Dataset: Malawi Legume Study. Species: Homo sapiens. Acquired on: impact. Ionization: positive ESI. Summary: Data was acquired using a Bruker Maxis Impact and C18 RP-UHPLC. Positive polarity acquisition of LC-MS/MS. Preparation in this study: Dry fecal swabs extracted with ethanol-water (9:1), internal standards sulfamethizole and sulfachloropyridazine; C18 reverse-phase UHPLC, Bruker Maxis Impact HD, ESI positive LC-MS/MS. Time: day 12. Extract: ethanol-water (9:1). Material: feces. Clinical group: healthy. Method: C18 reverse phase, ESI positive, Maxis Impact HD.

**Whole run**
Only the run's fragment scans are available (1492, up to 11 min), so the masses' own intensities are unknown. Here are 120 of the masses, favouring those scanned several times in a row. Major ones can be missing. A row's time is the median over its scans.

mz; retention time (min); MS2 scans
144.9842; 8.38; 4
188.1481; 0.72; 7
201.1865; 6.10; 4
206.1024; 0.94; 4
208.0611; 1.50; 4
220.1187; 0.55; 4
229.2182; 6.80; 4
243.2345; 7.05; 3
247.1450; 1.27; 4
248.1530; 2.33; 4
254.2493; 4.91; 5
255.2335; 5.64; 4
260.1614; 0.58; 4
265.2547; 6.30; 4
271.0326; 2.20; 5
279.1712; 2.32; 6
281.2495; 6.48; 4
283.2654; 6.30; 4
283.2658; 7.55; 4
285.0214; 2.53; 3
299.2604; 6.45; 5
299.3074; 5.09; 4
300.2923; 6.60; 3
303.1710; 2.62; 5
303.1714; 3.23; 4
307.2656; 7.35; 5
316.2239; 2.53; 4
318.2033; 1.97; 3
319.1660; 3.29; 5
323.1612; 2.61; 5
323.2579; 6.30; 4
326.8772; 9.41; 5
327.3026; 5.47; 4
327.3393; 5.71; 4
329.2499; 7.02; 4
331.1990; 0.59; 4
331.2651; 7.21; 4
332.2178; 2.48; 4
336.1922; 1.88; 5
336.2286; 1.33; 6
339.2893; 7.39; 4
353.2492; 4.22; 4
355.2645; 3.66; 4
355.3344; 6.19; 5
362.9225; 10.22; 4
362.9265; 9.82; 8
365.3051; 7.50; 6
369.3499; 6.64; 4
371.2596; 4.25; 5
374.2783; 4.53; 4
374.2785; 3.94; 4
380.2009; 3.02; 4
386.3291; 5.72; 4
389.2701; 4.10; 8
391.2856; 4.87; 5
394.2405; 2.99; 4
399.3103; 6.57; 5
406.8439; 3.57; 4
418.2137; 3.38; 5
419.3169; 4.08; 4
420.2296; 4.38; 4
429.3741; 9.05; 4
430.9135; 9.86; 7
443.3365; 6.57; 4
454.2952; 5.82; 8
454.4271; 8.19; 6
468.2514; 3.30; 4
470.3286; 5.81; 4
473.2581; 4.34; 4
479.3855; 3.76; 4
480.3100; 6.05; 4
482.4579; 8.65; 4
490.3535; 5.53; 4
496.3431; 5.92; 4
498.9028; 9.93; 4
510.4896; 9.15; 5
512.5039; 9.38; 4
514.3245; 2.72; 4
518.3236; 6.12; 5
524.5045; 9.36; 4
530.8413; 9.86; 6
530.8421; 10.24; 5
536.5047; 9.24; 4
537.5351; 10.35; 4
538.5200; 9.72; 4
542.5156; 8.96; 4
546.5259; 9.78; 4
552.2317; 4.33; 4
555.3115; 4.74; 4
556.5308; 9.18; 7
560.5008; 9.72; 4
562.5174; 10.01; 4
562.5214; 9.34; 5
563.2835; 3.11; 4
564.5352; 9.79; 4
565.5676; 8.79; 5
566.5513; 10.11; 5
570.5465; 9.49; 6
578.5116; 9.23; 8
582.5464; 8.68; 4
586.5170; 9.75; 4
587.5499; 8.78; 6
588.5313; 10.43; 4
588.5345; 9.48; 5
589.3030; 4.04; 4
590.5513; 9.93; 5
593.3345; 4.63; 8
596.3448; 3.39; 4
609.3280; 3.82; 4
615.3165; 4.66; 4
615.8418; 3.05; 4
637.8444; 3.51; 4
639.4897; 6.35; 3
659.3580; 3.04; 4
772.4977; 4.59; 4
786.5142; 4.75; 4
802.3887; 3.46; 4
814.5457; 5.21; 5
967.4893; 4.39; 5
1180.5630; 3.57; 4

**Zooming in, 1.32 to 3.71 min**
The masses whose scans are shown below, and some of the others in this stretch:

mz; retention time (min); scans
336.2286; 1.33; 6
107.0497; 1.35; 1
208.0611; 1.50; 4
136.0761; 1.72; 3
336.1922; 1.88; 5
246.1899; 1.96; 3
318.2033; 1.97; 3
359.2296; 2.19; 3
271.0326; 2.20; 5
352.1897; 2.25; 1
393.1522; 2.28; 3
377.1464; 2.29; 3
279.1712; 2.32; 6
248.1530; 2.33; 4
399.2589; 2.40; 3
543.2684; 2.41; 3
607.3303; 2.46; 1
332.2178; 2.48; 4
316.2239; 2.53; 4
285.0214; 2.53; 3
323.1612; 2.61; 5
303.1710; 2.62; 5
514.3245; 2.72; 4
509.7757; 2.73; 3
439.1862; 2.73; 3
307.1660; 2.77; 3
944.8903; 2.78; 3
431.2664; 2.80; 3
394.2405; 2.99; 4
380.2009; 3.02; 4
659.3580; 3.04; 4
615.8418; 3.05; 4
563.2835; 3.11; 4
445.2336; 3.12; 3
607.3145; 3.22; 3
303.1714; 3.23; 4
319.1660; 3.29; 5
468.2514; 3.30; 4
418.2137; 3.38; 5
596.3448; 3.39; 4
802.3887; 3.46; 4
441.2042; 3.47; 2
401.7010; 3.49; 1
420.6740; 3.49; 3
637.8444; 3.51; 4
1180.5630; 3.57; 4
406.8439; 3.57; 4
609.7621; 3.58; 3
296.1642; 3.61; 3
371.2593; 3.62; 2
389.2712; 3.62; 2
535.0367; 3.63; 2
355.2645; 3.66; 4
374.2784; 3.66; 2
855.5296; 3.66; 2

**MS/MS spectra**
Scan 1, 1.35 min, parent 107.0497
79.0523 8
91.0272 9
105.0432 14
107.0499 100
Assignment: Best ion formula, uncertain: C7H7O+.

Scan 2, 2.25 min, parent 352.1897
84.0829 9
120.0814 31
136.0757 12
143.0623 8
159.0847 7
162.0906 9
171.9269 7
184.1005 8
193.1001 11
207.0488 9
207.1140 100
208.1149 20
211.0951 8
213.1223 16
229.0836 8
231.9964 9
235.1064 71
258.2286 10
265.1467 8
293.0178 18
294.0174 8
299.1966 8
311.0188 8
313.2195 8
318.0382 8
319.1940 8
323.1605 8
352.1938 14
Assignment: Low-mass fragments fit 120.0814 C8H10N+.

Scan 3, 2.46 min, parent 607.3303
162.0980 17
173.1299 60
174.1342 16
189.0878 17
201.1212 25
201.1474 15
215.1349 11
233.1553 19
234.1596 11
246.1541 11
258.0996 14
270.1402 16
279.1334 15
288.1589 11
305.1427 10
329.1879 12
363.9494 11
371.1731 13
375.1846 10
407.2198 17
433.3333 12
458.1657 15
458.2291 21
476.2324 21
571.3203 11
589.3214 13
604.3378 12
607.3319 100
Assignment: Mass differences fit H2O to 589.3214.

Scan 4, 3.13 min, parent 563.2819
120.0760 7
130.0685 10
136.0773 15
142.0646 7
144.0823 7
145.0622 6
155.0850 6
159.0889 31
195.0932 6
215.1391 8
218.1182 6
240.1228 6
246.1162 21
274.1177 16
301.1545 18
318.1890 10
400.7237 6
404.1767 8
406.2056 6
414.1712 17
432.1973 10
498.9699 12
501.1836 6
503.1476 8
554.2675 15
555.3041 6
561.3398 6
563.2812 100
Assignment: Low-mass fragments fit 144.0823 C10H10N+.

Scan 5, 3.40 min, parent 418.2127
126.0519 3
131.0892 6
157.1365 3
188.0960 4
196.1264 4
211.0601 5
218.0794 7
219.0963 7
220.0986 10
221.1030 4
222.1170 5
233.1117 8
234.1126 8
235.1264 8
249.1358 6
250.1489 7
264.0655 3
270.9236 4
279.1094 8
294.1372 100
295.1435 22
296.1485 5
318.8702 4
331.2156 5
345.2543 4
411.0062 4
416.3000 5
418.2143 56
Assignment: Best ion formula, uncertain: C25H28N3O3+. A better scan would help confirm this. Estimated probability 0.73.
Peak formulas, by exact mass: 220.0986 = C12H14NO3+; 234.1126 = C13H16NO3+; 235.1264 = C16H15N2+; 331.2156 = C23H27N2+; 418.2143 = C25H28N3O3+ (precursor)

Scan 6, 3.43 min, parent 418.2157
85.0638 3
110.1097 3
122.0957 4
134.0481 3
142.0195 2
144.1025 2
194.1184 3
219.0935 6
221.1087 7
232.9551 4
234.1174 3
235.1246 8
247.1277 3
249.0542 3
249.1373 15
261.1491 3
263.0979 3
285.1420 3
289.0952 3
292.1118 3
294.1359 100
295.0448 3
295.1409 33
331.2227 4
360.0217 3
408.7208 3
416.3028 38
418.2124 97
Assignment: Likely formula C25H27N3O3 ([M+H]+, ion C25H28N3O3+). A better scan would help confirm this. Estimated probability 0.73.
Candidates, with the chance of each: Milveterol, O=CNc1cc(C(O)CNCCc2ccc(NCC(O)c3ccccc3)cc2)ccc1O as [M+H-H2O]+ (0.07); CCc1cc(C(=O)OOCc2ccccc2)c(C)nc1-c1ccc2c(ccn2C)c1 as [M+NH4]+ (0.05); other (0.88)
Peak formulas, by exact mass: 219.0935 = C15H11N2+; 221.1087 = C15H13N2+; 235.1246 = C16H15N2+; 418.2124 = C25H28N3O3+ (precursor)

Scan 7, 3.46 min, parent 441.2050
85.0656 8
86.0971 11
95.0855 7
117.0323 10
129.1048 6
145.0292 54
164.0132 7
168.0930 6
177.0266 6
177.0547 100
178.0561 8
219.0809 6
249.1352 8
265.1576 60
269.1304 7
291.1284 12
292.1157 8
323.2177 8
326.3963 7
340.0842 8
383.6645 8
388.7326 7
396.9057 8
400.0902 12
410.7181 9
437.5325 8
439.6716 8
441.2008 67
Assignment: Likely Diferuloyl putrescine, COc1cc(C=CC(=O)NCCCCNC(=O)C=Cc2ccc(O)c(OC)c2)ccc1O or a close isomer (C24H28N2O6, [M+H]+). Estimated probability 0.75. Class: Cinnamic acids and derivatives.
Candidates for C24H28N2O6 [M+H]+, with the chance of each: Diferuloyl putrescine, COc1cc(C=CC(=O)NCCCCNC(=O)C=Cc2ccc(O)c(OC)c2)ccc1O (0.43); COc1ccc(C=CC(=O)NCCCCNC(=O)C=Cc2ccc(OC)c(O)c2)cc1O (0.10); COc1cc(C=CC(=O)N(CCCCN)C(=O)C=Cc2ccc(O)c(OC)c2)ccc1O (0.04); other (0.43)
Peak formulas, by exact mass: 85.0656 = C5H9O+; 86.0971 = C5H12N+; 95.0855 = C7H11+; 145.0292 = C9H5O2+; 177.0547 = C10H9O3+; 219.0809 = C16H11O+; 249.1352 = C11H21O6+; 269.1304 = C16H17N2O2+; 292.1157 = C22H14N+; 340.0842 = C18H14NO6+; 441.2008 = C24H29N2O6+ (precursor)

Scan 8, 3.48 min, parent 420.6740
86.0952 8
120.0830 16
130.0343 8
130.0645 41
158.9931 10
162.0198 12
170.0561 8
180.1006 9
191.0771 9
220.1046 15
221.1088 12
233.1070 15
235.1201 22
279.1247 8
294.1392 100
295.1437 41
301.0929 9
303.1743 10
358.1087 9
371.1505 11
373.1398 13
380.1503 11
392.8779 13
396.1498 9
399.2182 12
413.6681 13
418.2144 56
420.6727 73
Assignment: Not annotated.

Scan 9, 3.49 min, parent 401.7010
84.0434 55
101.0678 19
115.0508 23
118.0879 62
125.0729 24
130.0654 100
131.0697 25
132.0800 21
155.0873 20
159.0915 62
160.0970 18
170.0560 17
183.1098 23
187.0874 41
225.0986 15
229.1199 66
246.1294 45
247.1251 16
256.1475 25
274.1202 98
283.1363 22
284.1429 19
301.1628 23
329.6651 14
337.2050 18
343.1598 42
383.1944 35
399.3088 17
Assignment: Low-mass fragments fit 125.0729 C6H9N2O+, 118.0879 C5H12NO2+.

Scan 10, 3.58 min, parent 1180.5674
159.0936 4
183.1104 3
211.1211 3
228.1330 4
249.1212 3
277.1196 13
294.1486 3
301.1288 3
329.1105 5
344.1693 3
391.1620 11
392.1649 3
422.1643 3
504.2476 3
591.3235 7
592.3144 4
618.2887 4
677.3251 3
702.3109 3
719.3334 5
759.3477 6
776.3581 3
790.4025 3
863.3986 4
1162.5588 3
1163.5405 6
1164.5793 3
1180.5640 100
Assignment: Mass differences fit NH3 to 1163.5405, H2O to 1162.5588.

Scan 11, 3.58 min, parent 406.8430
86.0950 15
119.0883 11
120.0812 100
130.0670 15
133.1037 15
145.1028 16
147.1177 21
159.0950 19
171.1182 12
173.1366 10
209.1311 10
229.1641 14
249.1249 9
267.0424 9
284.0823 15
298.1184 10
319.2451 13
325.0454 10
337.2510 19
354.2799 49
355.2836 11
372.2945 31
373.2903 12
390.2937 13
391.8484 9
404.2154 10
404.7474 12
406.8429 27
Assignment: Low-mass fragments fit 171.1182 C13H15+, 147.1177 C11H15+.

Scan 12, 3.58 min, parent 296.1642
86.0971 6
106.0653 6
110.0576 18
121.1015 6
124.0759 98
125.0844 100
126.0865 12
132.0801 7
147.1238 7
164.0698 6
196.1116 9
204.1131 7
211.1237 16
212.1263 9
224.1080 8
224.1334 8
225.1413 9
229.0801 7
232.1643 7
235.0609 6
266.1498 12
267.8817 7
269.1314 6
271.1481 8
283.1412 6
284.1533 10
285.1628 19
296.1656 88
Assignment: Best ion formula, uncertain: C19H22NO2+. A better scan would help confirm this. Estimated probability 0.75.
Peak formulas, by exact mass: 86.0971 = C5H12N+; 106.0653 = C7H8N+; 121.1015 = C9H13+; 124.0759 = C7H10NO+; 132.0801 = C9H10N+; 164.0698 = C9H10NO2+; 196.1116 = C14H14N+; 224.1080 = C15H14NO+; 296.1656 = C19H22NO2+ (precursor)

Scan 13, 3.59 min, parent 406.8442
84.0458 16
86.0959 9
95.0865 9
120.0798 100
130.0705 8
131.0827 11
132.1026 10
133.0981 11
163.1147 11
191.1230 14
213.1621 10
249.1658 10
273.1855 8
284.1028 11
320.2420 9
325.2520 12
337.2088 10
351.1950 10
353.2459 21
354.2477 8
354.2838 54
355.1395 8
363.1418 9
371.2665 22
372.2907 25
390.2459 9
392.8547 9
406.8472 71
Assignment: Low-mass fragments fit 95.0865 C7H11+, 86.0959 C5H12N+, 84.0458 C4H6NO+.

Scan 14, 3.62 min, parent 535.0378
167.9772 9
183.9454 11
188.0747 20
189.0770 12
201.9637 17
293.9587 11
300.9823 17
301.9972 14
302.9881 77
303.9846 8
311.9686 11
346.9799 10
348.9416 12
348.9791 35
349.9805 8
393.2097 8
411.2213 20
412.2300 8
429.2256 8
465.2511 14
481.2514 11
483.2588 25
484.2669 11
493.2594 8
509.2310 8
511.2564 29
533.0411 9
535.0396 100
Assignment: Unassigned.

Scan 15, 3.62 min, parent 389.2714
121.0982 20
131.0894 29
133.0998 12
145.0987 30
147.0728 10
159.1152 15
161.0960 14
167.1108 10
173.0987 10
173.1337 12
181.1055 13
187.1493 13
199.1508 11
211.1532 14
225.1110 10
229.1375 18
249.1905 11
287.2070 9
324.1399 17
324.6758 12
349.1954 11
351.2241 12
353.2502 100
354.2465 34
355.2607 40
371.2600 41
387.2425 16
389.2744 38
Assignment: Best ion formula, uncertain: C24H37O4+.

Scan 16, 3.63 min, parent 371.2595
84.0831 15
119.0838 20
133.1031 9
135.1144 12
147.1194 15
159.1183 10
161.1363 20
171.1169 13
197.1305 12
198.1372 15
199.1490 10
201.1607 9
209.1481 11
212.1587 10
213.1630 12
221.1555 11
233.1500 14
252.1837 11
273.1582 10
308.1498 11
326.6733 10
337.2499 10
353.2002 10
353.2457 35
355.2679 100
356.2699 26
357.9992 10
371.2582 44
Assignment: The ion is C24H35O3+. Some main peaks are unassigned, so the spectrum may be mixed.

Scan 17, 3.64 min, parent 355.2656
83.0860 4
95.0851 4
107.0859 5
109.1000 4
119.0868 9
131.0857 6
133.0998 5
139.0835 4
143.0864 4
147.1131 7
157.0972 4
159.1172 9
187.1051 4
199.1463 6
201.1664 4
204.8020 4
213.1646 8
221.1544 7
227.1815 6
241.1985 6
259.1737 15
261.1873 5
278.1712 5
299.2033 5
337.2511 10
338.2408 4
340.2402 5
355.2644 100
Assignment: The ion is C24H35O2+. A better scan would help confirm this.

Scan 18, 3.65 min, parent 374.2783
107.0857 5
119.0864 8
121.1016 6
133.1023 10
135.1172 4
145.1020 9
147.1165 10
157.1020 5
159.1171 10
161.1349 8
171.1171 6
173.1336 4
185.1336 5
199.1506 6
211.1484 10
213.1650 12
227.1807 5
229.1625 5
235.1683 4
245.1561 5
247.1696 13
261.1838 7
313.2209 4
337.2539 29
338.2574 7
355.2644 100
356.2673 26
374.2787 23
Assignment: Formula candidates: C22H36N3O2+, score 0.60; C20H37N3NaO2+, score 0.10. If right, neutral C22H35N3O2, [M+H]+. Under C22H36N3O2+: fragment formulas: 247.1696 C16H23O2+, 245.1561 C16H21O2+, 227.1807 C17H23+, 213.1650 C16H21+, 211.1484 C16H19+, 199.1506 C15H19+, 185.1336 C14H17+, 173.1336 C13H17+, 171.1171 C13H15+, 159.1171 C12H15+, 157.1020 C12H13+, 147.1165 C11H15+, 145.1020 C11H13+, 135.1172 C10H15+, 133.1023 C10H13+, 121.1016 C9H13+, 119.0864 C9H11+, 107.0857 C8H11+.

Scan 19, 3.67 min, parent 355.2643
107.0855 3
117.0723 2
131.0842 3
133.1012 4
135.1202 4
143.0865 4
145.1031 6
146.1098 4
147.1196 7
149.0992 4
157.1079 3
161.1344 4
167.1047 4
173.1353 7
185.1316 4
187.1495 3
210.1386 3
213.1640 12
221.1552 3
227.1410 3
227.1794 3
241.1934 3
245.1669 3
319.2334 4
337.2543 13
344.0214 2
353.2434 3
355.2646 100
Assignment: The ion is C24H35O2+.

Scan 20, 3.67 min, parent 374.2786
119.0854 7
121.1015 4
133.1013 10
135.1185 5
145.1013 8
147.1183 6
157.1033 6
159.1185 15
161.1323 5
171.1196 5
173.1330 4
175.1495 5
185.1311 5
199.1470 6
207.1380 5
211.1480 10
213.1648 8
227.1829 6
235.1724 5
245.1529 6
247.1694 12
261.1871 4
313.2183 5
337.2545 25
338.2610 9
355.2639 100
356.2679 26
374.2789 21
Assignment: Formula candidates: C22H36N3O2+, score 0.65; C20H37N3NaO2+, score 0.11. If right, neutral C22H35N3O2, [M+H]+. Under C22H36N3O2+: fragment formulas: 338.2610 C22H32N3+, 313.2183 C21H29O2+, 261.1871 C17H25O2+, 247.1694 C16H23O2+, 235.1724 C15H23O2+, 213.1648 C16H21+, 211.1480 C16H19+, 207.1380 C13H19O2+, 199.1470 C10H19N2O2+, 185.1311 C9H17N2O2+, 175.1495 C13H19+, 173.1330 C13H17+, 161.1323 C12H17+, 159.1185 C12H15+, 157.1033 C12H13+, 147.1183 C11H15+, 145.1013 C11H13+, 135.1185 C10H15+, 133.1013 C10H13+, 121.1015 C9H13+, 119.0854 C9H11+.

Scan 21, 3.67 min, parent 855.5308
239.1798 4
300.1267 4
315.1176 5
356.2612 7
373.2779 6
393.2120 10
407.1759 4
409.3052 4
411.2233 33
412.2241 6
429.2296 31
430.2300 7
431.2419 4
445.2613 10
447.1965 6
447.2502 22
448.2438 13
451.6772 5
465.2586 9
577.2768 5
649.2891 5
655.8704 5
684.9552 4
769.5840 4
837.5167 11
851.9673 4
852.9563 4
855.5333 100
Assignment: Mass differences fit H2O to 837.5167.

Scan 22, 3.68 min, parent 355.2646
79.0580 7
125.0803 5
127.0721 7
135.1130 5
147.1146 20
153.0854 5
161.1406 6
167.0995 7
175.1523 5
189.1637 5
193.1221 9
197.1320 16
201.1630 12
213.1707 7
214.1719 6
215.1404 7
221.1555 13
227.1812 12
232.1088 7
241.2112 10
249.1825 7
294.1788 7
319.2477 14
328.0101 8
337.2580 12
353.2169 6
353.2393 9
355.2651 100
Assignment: The ion is C24H35O2+. A better scan would help confirm this.

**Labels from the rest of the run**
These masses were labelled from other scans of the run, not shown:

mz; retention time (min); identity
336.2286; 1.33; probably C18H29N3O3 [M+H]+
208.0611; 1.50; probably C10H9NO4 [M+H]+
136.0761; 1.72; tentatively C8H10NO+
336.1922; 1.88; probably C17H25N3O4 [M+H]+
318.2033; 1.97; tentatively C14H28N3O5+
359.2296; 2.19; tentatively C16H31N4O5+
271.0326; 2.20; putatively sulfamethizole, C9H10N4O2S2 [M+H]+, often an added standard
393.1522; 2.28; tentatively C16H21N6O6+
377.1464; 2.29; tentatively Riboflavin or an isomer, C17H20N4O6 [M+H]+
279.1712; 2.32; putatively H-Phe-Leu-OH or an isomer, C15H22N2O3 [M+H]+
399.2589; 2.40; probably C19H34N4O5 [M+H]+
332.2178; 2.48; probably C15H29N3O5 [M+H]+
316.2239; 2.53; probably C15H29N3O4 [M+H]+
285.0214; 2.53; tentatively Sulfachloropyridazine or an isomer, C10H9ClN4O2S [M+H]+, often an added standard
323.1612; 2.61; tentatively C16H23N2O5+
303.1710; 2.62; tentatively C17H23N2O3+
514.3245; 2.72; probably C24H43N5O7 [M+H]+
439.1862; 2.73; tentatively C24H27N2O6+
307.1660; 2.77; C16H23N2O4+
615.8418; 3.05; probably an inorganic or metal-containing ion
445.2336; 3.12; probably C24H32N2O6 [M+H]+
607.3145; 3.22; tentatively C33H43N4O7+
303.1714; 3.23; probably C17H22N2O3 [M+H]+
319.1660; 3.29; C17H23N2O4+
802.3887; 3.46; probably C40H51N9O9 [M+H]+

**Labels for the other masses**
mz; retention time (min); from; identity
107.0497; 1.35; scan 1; tentatively C7H7O+
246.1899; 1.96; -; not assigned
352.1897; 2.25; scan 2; not assigned
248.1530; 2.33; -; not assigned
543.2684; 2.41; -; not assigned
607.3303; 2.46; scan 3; not assigned
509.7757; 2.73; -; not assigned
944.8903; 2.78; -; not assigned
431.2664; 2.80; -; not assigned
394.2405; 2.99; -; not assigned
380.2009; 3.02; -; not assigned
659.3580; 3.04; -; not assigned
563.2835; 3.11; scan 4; not assigned
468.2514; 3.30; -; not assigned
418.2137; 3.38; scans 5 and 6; probably C25H27N3O3 [M+H]+
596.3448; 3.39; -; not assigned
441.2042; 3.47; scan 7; likely Diferuloyl putrescine or an isomer, C24H28N2O6 [M+H]+
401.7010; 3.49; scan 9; not assigned
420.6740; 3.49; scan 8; not assigned
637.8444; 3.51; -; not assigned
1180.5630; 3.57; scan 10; not assigned
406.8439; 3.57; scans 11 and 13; not assigned
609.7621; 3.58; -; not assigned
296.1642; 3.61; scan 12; tentatively C19H22NO2+
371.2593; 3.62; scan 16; probably C24H35O3+ (the spectrum may be mixed)
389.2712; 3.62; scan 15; tentatively C24H37O4+
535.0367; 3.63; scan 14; not assigned
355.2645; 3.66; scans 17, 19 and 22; probably C24H35O2+
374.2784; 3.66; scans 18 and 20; not assigned
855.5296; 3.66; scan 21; not assigned